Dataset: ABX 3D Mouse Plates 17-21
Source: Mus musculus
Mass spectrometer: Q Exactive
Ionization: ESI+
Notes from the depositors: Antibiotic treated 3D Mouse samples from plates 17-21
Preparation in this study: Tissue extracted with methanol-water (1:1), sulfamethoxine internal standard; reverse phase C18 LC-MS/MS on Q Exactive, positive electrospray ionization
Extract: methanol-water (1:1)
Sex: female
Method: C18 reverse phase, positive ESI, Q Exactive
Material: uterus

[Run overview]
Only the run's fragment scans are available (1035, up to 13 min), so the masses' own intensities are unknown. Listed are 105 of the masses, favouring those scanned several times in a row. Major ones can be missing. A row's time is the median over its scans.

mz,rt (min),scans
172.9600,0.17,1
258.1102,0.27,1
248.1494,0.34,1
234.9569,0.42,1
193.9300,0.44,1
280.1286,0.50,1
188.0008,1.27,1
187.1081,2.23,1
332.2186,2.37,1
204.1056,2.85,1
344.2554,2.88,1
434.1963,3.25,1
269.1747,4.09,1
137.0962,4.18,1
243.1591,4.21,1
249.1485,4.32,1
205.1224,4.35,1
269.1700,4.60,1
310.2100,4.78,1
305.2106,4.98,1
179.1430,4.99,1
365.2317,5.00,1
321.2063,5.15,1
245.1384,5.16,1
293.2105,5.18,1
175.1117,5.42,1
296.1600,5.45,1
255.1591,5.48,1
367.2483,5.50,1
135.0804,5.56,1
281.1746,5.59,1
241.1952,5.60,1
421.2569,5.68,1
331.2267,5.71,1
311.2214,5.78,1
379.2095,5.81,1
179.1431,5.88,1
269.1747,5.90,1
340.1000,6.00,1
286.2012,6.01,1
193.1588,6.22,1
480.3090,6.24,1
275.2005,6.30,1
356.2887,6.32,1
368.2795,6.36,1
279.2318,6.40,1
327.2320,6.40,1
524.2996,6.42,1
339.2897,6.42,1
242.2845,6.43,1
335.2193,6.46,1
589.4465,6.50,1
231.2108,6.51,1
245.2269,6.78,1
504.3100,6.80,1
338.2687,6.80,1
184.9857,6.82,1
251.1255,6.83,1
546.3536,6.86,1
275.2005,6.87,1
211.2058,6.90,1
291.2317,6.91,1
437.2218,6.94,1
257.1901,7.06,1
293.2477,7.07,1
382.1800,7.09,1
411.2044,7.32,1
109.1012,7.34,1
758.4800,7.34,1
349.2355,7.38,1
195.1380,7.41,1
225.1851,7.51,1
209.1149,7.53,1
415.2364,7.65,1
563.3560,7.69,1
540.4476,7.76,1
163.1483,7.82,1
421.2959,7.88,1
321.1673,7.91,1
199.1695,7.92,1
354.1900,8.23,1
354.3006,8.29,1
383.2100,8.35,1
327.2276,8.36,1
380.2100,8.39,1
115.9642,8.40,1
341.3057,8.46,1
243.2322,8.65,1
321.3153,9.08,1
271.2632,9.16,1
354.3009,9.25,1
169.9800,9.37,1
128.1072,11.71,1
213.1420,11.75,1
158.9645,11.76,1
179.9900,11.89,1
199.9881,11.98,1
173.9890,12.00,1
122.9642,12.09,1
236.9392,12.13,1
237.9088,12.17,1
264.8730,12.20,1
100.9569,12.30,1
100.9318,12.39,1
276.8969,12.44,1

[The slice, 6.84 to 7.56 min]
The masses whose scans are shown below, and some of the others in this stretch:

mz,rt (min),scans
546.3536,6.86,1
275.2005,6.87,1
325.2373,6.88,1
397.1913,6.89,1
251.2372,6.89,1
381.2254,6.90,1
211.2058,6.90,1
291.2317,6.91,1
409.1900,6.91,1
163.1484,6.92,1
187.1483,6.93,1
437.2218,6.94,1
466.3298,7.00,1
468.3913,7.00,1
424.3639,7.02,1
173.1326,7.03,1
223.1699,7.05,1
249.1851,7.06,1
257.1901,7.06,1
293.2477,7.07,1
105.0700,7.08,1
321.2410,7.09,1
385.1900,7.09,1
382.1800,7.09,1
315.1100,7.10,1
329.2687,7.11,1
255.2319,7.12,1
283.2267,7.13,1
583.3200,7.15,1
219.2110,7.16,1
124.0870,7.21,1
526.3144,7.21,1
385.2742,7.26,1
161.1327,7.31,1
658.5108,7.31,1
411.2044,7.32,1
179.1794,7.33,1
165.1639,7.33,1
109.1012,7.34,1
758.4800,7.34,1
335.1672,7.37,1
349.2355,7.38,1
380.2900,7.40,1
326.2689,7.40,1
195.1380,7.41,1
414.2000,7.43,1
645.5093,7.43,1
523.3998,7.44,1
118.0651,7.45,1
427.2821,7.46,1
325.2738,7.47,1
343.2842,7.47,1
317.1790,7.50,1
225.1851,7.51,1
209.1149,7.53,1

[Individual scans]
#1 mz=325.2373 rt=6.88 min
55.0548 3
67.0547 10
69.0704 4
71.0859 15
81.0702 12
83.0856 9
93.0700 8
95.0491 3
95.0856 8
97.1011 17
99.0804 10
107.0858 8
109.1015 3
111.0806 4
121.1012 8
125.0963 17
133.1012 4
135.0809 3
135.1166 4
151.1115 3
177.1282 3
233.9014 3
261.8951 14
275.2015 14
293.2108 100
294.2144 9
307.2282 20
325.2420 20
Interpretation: Composition C19H33O4+; not identified further. (p = 1.00). Class: Fatty Acyls.
Annotated peaks:
- 307.2282: C19H31O3+ loss of H2O
- 293.2108: C18H29O3+ loss of CH4O
- 275.2015: C18H27O2+
- 125.0963: C8H13O+
- 121.1012: C9H13+
- 107.0858: C8H11+
- 99.0804: C6H11O+
- 97.1011: C7H13+
- 95.0856: C7H11+
- 93.0700: C7H9+
- 83.0856: C6H11+
- 81.0702: C6H9+
- 71.0859: C5H11+
- 69.0704: C5H9+
- 67.0547: C5H7+

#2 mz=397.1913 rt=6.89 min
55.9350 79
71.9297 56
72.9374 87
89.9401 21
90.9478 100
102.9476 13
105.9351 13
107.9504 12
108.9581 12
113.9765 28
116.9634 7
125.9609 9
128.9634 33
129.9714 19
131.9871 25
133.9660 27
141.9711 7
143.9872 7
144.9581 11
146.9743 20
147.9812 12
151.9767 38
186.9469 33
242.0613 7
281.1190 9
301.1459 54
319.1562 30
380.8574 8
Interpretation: Probably not a sample metabolite as such: iron adduct ion, FeC16H38N2O3Cl+. (p = 0.81)

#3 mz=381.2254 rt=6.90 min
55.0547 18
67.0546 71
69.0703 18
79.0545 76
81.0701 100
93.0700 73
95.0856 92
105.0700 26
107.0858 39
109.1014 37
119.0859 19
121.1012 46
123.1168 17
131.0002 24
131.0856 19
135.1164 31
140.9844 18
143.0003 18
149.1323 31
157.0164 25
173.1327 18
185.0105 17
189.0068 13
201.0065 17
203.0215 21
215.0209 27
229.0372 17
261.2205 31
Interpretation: By mass alone: 173.1327 C13H17+, 149.1323 C11H17+, 135.1164 C10H15+, 131.0856 C10H11+, 123.1168 C9H15+, 121.1012 C9H13+, 119.0859 C9H11+, 109.1014 C8H13+, 107.0858 C8H11+, 105.0700 C8H9+, 95.0856 C7H11+, 93.0700 C7H9+, 81.0701 C6H9+, 79.0545 C6H7+, 69.0703 C5H9+, 67.0546 C5H7+, 55.0547 C4H7+.

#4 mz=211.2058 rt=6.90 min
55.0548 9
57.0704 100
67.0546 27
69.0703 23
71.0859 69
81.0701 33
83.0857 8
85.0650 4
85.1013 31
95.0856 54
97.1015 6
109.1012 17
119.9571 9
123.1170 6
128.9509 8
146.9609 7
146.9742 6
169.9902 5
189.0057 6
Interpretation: Composition C14H27O+; not identified further. (p = 1.00). Class: Fatty Acyls.
Annotated peaks:
- 123.1170: C9H15+ loss of C5H12O
- 109.1012: C8H13+
- 97.1015: C7H13+
- 95.0856: C7H11+
- 85.1013: C6H13+
- 83.0857: C6H11+
- 81.0701: C6H9+
- 71.0859: C5H11+
- 69.0703: C5H9+
- 67.0546: C5H7+
- 57.0704: C4H9+
- 55.0548: C4H7+

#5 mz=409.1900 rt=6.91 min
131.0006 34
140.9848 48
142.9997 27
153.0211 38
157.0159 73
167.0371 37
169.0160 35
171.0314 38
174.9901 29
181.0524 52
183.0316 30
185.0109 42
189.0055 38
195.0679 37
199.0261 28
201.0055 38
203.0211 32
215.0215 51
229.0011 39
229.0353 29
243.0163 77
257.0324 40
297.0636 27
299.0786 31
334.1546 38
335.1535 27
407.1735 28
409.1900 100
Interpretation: Likely metal adduct ion. (p = 0.73)

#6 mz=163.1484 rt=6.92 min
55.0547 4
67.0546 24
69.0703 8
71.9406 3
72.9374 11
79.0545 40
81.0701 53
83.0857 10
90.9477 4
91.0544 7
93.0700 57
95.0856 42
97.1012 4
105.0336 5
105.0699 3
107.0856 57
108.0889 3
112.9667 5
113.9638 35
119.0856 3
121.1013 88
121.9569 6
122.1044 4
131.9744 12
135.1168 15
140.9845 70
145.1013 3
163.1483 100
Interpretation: Composition C12H19+; not identified further. (p = 0.99).
Annotated peaks:
- 163.1483: C12H19+ precursor
- 135.1168: C10H15+ loss of C2H4
- 121.1013: C9H13+ loss of C3H6
- 107.0856: C8H11+ loss of C4H8
- 97.1012: C7H13+ loss of C5H6
- 95.0856: C7H11+ loss of C5H8
- 93.0700: C7H9+ loss of C5H10
- 91.0544: C7H7+ loss of C5H12
- 83.0857: C6H11+ loss of C6H8
- 81.0701: C6H9+ loss of C6H10
- 79.0545: C6H7+ loss of C6H12
- 69.0703: C5H9+ loss of C7H10
- 67.0546: C5H7+ loss of C7H12
- 55.0547: C4H7+

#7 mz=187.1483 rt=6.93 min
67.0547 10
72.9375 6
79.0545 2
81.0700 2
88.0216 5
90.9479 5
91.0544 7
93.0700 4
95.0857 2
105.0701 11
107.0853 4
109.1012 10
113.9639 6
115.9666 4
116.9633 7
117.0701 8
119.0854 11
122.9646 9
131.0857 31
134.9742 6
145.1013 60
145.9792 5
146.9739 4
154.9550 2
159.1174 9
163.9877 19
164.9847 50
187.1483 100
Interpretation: Composition C14H19+; not identified further. Another ion of the same compound would help confirm this. (p = 0.98).
Annotated peaks:
- 187.1483: C14H19+ precursor
- 159.1174: C12H15+ loss of C2H4
- 145.1013: C11H13+ loss of C3H6
- 131.0857: C10H11+ loss of C4H8
- 119.0854: C9H11+ loss of C5H8
- 117.0701: C9H9+ loss of C5H10
- 109.1012: C8H13+ loss of C6H6
- 107.0853: C8H11+ loss of C6H8
- 105.0701: C8H9+ loss of C6H10
- 93.0700: C7H9+ loss of C7H10
- 91.0544: C7H7+ loss of C7H12
- 67.0547: C5H7+

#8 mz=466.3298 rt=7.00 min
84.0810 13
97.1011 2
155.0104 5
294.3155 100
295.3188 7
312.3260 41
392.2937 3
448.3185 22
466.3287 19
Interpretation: Ion C23H49NO6P+, likely [M+H]+ of C23H48NO6P; structure open. (p = 0.96).
Annotated peaks:
- 466.3287: C23H49NO6P+ precursor
- 448.3185: C23H47NO5P+ loss of H2O
- 312.3260: C20H42NO+
- 294.3155: C20H40N+
- 155.0104: C3H8O5P+
- 84.0810: C5H10N+

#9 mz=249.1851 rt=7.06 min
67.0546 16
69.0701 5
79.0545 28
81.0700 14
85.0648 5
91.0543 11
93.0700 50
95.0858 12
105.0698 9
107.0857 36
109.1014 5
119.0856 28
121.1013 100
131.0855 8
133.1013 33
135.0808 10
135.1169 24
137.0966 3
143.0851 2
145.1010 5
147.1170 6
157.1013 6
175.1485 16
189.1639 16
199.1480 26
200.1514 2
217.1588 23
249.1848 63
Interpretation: Composition C16H25O2+; not identified further. (p = 1.00).
Annotated peaks:
- 249.1848: C16H25O2+ precursor
- 217.1588: C15H21O+ loss of CH4O
- 199.1480: C15H19+
- 189.1639: C14H21+ loss of C2H4O2
- 175.1485: C13H19+ loss of C3H6O2
- 147.1170: C11H15+
- 145.1010: C11H13+
- 135.1169: C10H15+
- 135.0808: C9H11O+
- 133.1013: C10H13+
- 131.0855: C10H11+
- 121.1013: C9H13+
- 119.0856: C9H11+
- 109.1014: C8H13+
- 107.0857: C8H11+
- 105.0698: C8H9+
- 95.0858: C7H11+
- 93.0700: C7H9+
- 91.0543: C7H7+
- 85.0648: C5H9O+
- 81.0700: C6H9+
- 79.0545: C6H7+
- 69.0701: C5H9+
- 67.0546: C5H7+

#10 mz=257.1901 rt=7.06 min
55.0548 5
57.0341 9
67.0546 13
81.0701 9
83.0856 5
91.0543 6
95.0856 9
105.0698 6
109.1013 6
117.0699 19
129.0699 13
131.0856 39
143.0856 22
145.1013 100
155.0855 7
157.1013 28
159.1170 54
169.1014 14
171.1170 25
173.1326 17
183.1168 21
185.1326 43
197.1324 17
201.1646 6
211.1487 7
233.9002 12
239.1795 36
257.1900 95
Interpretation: Composition C18H25O+; not identified further. (p = 1.00).
Annotated peaks:
- 257.1900: C18H25O+ precursor
- 239.1795: C18H23+ loss of H2O
- 211.1487: C16H19+ loss of C2H6O
- 201.1646: C15H21+ loss of C3H4O
- 197.1324: C15H17+ loss of C3H8O
- 185.1326: C14H17+ loss of C4H8O
- 183.1168: C14H15+ loss of C4H10O
- 173.1326: C13H17+ loss of C5H8O
- 171.1170: C13H15+ loss of C5H10O
- 169.1014: C13H13+ loss of C5H12O
- 159.1170: C12H15+ loss of C6H10O
- 157.1013: C12H13+
- 155.0855: C12H11+
- 145.1013: C11H13+
- 143.0856: C11H11+
- 131.0856: C10H11+
- 129.0699: C10H9+
- 117.0699: C9H9+
- 109.1013: C8H13+
- 105.0698: C8H9+
- 95.0856: C7H11+
- 91.0543: C7H7+
- 83.0856: C6H11+
- 81.0701: C6H9+
- 67.0546: C5H7+
- 57.0341: C3H5O+
- 55.0548: C4H7+

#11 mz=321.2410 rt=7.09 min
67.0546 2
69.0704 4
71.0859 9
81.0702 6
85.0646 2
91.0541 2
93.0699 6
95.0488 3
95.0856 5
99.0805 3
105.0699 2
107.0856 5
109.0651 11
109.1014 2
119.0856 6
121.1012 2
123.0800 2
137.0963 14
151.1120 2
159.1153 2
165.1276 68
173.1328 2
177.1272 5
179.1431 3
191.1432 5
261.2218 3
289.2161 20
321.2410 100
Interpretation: Composition C20H33O3+; not identified further. (p = 0.92).
Ranked candidates:
- 27% methyl (E)-9-(3-methyl-5-pentylfuran-2-yl)non-8-enoate, CCCCCc1cc(C)c(C=CCCCCCCC(=O)OC)o1 as [M+H]+
- 6% methyl 9-hydroxy-9-(3-methyl-5-pentylfuran-2-yl)nonanoate, CCCCCc1cc(C)c(C(O)CCCCCCCC(=O)OC)o1 as [M+H-H2O]+
- 67% none of these
Annotated peaks:
- 321.2410: C20H33O3+ precursor
- 289.2161: C19H29O2+ loss of CH4O
- 261.2218: C18H29O+ loss of C2H4O2
- 191.1432: C13H19O+
- 177.1272: C12H17O+
- 165.1276: C11H17O+
- 137.0963: C9H13O+
- 119.0856: C9H11+
- 109.0651: C7H9O+
- 107.0856: C8H11+
- 99.0805: C6H11O+
- 95.0856: C7H11+
- 93.0699: C7H9+
- 81.0702: C6H9+
- 71.0859: C5H11+
- 69.0704: C5H9+

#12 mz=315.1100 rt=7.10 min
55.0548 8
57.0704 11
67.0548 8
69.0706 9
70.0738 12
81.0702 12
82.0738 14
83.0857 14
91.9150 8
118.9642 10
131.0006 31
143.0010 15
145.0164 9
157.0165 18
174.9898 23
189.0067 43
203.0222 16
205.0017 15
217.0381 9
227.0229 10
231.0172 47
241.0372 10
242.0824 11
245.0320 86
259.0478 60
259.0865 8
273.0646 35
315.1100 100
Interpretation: Mass differences fit C4H8 to 259.0478. By mass alone: 83.0857 C6H11+, 81.0702 C6H9+, 67.0548 C5H7+, 57.0704 C4H9+, 55.0548 C4H7+.

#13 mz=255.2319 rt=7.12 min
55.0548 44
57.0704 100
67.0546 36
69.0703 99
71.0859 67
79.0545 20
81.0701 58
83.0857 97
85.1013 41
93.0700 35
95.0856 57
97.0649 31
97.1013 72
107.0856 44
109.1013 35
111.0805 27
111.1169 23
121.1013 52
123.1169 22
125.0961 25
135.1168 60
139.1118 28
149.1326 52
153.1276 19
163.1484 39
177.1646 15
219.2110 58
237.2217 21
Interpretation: Composition C16H31O2+; not identified further. (p = 1.00). Class: Fatty Acyls.
Annotated peaks:
- 237.2217: C16H29O+ loss of H2O
- 219.2110: C16H27+ loss of 2 H2O
- 177.1646: C13H21+
- 153.1276: C10H17O+
- 139.1118: C9H15O+
- 135.1168: C10H15+
- 125.0961: C8H13O+
- 123.1169: C9H15+
- 121.1013: C9H13+
- 111.1169: C8H15+
- 111.0805: C7H11O+
- 109.1013: C8H13+
- 107.0856: C8H11+
- 97.1013: C7H13+
- 97.0649: C6H9O+
- 95.0856: C7H11+
- 93.0700: C7H9+
- 85.1013: C6H13+
- 83.0857: C6H11+
- 81.0701: C6H9+
- 79.0545: C6H7+
- 71.0859: C5H11+
- 69.0703: C5H9+
- 67.0546: C5H7+
- 57.0704: C4H9+
- 55.0548: C4H7+

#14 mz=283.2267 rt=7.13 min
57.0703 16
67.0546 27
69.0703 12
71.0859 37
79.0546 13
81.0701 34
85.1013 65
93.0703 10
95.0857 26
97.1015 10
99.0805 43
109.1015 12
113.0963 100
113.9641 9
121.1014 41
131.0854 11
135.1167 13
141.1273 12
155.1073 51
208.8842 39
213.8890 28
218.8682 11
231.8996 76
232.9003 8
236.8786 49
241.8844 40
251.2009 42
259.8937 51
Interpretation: Composition C17H31O3+; not identified further. Another ion of the same compound would help confirm this. (p = 0.92).
Annotated peaks:
- 251.2009: C16H27O2+ loss of CH4O
- 155.1073: C9H15O2+
- 141.1273: C9H17O+
- 135.1167: C10H15+
- 131.0854: C10H11+
- 121.1014: C9H13+
- 113.0963: C7H13O+
- 109.1015: C8H13+
- 99.0805: C6H11O+
- 97.1015: C7H13+
- 95.0857: C7H11+
- 93.0703: C7H9+
- 85.1013: C6H13+
- 81.0701: C6H9+
- 79.0546: C6H7+
- 71.0859: C5H11+
- 69.0703: C5H9+
- 67.0546: C5H7+
- 57.0703: C4H9+

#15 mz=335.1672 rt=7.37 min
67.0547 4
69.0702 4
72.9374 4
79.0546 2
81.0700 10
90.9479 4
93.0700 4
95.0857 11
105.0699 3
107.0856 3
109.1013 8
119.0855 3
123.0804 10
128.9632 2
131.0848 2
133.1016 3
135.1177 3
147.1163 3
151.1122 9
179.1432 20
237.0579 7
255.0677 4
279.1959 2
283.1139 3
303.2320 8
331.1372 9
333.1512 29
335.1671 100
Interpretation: Best ion formula, uncertain: C19H27O3S+. (p = 0.66).
Annotated peaks:
- 335.1671: C19H27O3S+ precursor
- 237.0579: C12H13O3S+ loss of C7H14
- 179.1432: C12H19O+
- 151.1122: C10H15O+
- 147.1163: C11H15+
- 135.1177: C10H15+
- 133.1016: C10H13+
- 131.0848: C10H11+
- 123.0804: C8H11O+
- 119.0855: C9H11+
- 109.1013: C8H13+
- 107.0856: C8H11+
- 105.0699: C8H9+
- 95.0857: C7H11+
- 93.0700: C7H9+
- 81.0700: C6H9+
- 79.0546: C6H7+
- 69.0702: C5H9+
- 67.0547: C5H7+

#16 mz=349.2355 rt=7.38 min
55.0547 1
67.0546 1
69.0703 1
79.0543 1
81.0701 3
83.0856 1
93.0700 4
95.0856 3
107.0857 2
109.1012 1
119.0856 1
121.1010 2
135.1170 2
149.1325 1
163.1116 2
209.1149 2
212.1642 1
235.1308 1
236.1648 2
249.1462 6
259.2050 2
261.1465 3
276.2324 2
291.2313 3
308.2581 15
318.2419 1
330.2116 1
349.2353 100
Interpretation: Best ion formula, uncertain: C19H34NaO4+. Another ion of the same compound would help confirm this. (p = 0.89).
Annotated peaks:
- 349.2353: C19H34NaO4+ precursor
- 291.2313: C19H31O2+
- 261.1465: C14H22NaO3+ loss of C5H12O
- 259.2050: C18H27O+
- 249.1462: C13H22NaO3+
- 235.1308: C12H20NaO3+
- 209.1149: C10H18NaO3+
- 163.1116: C11H15O+
- 149.1325: C11H17+
- 135.1170: C10H15+
- 121.1010: C9H13+
- 119.0856: C9H11+
- 109.1012: C8H13+
- 107.0857: C8H11+
- 95.0856: C7H11+
- 93.0700: C7H9+
- 83.0856: C6H11+
- 81.0701: C6H9+
- 79.0543: C6H7+
- 69.0703: C5H9+
- 67.0546: C5H7+
- 55.0547: C4H7+

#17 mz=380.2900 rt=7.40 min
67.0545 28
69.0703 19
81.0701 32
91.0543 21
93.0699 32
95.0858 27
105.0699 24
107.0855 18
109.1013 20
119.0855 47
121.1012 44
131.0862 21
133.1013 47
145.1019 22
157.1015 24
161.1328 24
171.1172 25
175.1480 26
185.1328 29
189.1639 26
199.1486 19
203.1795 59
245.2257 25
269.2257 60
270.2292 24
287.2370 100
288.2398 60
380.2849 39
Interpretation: By mass alone: 171.1172 C13H15+, 161.1328 C12H17+, 157.1015 C12H13+, 145.1019 C11H13+, 133.1013 C10H13+, 131.0862 C10H11+, 121.1012 C9H13+, 119.0855 C9H11+, 109.1013 C8H13+, 107.0855 C8H11+, 105.0699 C8H9+, 95.0858 C7H11+, 93.0699 C7H9+, 91.0543 C7H7+, 81.0701 C6H9+, 69.0703 C5H9+, 67.0545 C5H7+.

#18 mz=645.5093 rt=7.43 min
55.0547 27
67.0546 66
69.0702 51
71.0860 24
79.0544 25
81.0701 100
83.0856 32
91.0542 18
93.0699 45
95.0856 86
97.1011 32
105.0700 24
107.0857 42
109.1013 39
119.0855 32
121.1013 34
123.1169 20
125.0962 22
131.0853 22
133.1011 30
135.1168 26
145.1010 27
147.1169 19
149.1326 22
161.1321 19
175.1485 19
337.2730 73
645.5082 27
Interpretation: Best ion formula, uncertain: C40H69O6+. (p = 0.69).
Annotated peaks:
- 645.5082: C40H69O6+ precursor
- 337.2730: C21H37O3+
- 175.1485: C13H19+
- 161.1321: C12H17+
- 149.1326: C11H17+
- 147.1169: C11H15+
- 145.1010: C11H13+
- 135.1168: C10H15+
- 133.1011: C10H13+
- 131.0853: C10H11+
- 125.0962: C8H13O+
- 123.1169: C9H15+
- 121.1013: C9H13+
- 119.0855: C9H11+
- 109.1013: C8H13+
- 107.0857: C8H11+
- 105.0700: C8H9+
- 97.1011: C7H13+
- 95.0856: C7H11+
- 93.0699: C7H9+
- 91.0542: C7H7+
- 83.0856: C6H11+
- 81.0701: C6H9+
- 79.0544: C6H7+
- 71.0860: C5H11+
- 69.0702: C5H9+
- 67.0546: C5H7+
- 55.0547: C4H7+

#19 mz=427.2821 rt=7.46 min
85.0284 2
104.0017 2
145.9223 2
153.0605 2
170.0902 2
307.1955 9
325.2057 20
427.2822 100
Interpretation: Best ion formula, uncertain: C25H40NaO4+. A better scan would help confirm this.

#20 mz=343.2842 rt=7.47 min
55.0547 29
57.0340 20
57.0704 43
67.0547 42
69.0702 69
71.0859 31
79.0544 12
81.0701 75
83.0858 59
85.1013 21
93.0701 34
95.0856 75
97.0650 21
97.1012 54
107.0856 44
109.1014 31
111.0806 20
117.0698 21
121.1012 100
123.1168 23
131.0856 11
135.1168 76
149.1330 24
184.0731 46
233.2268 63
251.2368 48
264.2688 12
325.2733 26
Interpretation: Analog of MG 18:1; mass difference -14.0157, -CH2. (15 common, 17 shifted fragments) So [M+H]+ of C20H38O4. Likely change: one CH2 fewer (demethylated form or lower homolog). Treat the relationship as a lead only.
Annotated peaks:
- 325.2733: C20H37O3+ loss of H2O
- 251.2368: C17H31O+ loss of C3H8O3
- 233.2268: C17H29+
- 149.1330: C11H17+
- 135.1168: C10H15+
- 123.1168: C9H15+
- 121.1012: C9H13+
- 111.0806: C7H11O+
- 109.1014: C8H13+
- 107.0856: C8H11+
- 97.1012: C7H13+
- 97.0650: C6H9O+
- 95.0856: C7H11+
- 93.0701: C7H9+
- 85.1013: C6H13+
- 83.0858: C6H11+
- 81.0701: C6H9+
- 79.0544: C6H7+
- 71.0859: C5H11+
- 69.0702: C5H9+
- 67.0547: C5H7+
- 57.0704: C4H9+
- 57.0340: C3H5O+
- 55.0547: C4H7+

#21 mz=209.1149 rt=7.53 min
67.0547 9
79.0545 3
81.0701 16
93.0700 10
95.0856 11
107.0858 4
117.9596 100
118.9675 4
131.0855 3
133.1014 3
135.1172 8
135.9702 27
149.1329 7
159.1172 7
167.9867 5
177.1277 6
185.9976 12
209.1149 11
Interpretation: Composition C10H18NaO3+; not identified further. Another ion of the same compound would help confirm this. Much of the strong signal is not assigned to this ion.

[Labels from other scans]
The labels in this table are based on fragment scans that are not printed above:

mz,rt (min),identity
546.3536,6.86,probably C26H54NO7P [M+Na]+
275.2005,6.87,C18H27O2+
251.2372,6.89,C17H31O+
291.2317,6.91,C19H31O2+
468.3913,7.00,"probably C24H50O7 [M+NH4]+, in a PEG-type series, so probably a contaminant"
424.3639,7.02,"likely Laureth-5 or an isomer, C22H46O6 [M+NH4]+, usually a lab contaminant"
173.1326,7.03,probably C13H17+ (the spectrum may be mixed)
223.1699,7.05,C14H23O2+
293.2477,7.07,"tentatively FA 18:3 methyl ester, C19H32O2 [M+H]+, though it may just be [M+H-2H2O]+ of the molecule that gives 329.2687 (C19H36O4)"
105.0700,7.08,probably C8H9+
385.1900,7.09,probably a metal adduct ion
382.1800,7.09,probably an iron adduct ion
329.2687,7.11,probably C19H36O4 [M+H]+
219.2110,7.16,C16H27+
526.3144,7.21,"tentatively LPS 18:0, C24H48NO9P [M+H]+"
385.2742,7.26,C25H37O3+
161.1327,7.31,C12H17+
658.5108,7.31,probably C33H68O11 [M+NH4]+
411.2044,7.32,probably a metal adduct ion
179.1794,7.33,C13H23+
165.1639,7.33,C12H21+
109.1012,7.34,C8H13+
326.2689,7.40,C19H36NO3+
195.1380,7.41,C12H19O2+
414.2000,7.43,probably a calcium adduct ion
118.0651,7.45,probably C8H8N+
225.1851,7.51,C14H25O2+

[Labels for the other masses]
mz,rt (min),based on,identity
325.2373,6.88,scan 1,C19H33O4+
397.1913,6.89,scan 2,probably an iron adduct ion
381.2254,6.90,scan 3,unknown
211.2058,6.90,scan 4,C14H27O+
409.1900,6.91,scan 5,probably a metal adduct ion
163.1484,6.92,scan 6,C12H19+
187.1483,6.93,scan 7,probably C14H19+
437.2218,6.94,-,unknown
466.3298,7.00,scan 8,probably C23H48NO6P [M+H]+
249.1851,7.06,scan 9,C16H25O2+
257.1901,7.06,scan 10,C18H25O+
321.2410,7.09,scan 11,C20H33O3+
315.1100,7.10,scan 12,unknown
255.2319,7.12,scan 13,C16H31O2+
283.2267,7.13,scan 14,probably C17H31O3+
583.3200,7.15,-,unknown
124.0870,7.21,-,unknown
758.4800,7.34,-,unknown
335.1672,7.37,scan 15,tentatively C19H27O3S+
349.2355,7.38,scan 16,tentatively C19H34NaO4+
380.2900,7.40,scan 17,unknown
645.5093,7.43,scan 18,tentatively C40H69O6+
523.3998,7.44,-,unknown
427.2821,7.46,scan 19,tentatively C25H40NaO4+
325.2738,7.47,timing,probably [M+H-H2O]+ of the molecule that gives 343.2842 (C20H38O4)
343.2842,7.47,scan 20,probably C20H38O4 [M+H]+
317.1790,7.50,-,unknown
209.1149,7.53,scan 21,probably C10H18NaO3+ (the spectrum may be mixed)

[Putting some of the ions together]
- At 7.47 min, 2 masses probably come from one molecule, C20H38O4: 343.2842 [M+H]+ and 325.2738 [M+H-H2O]+.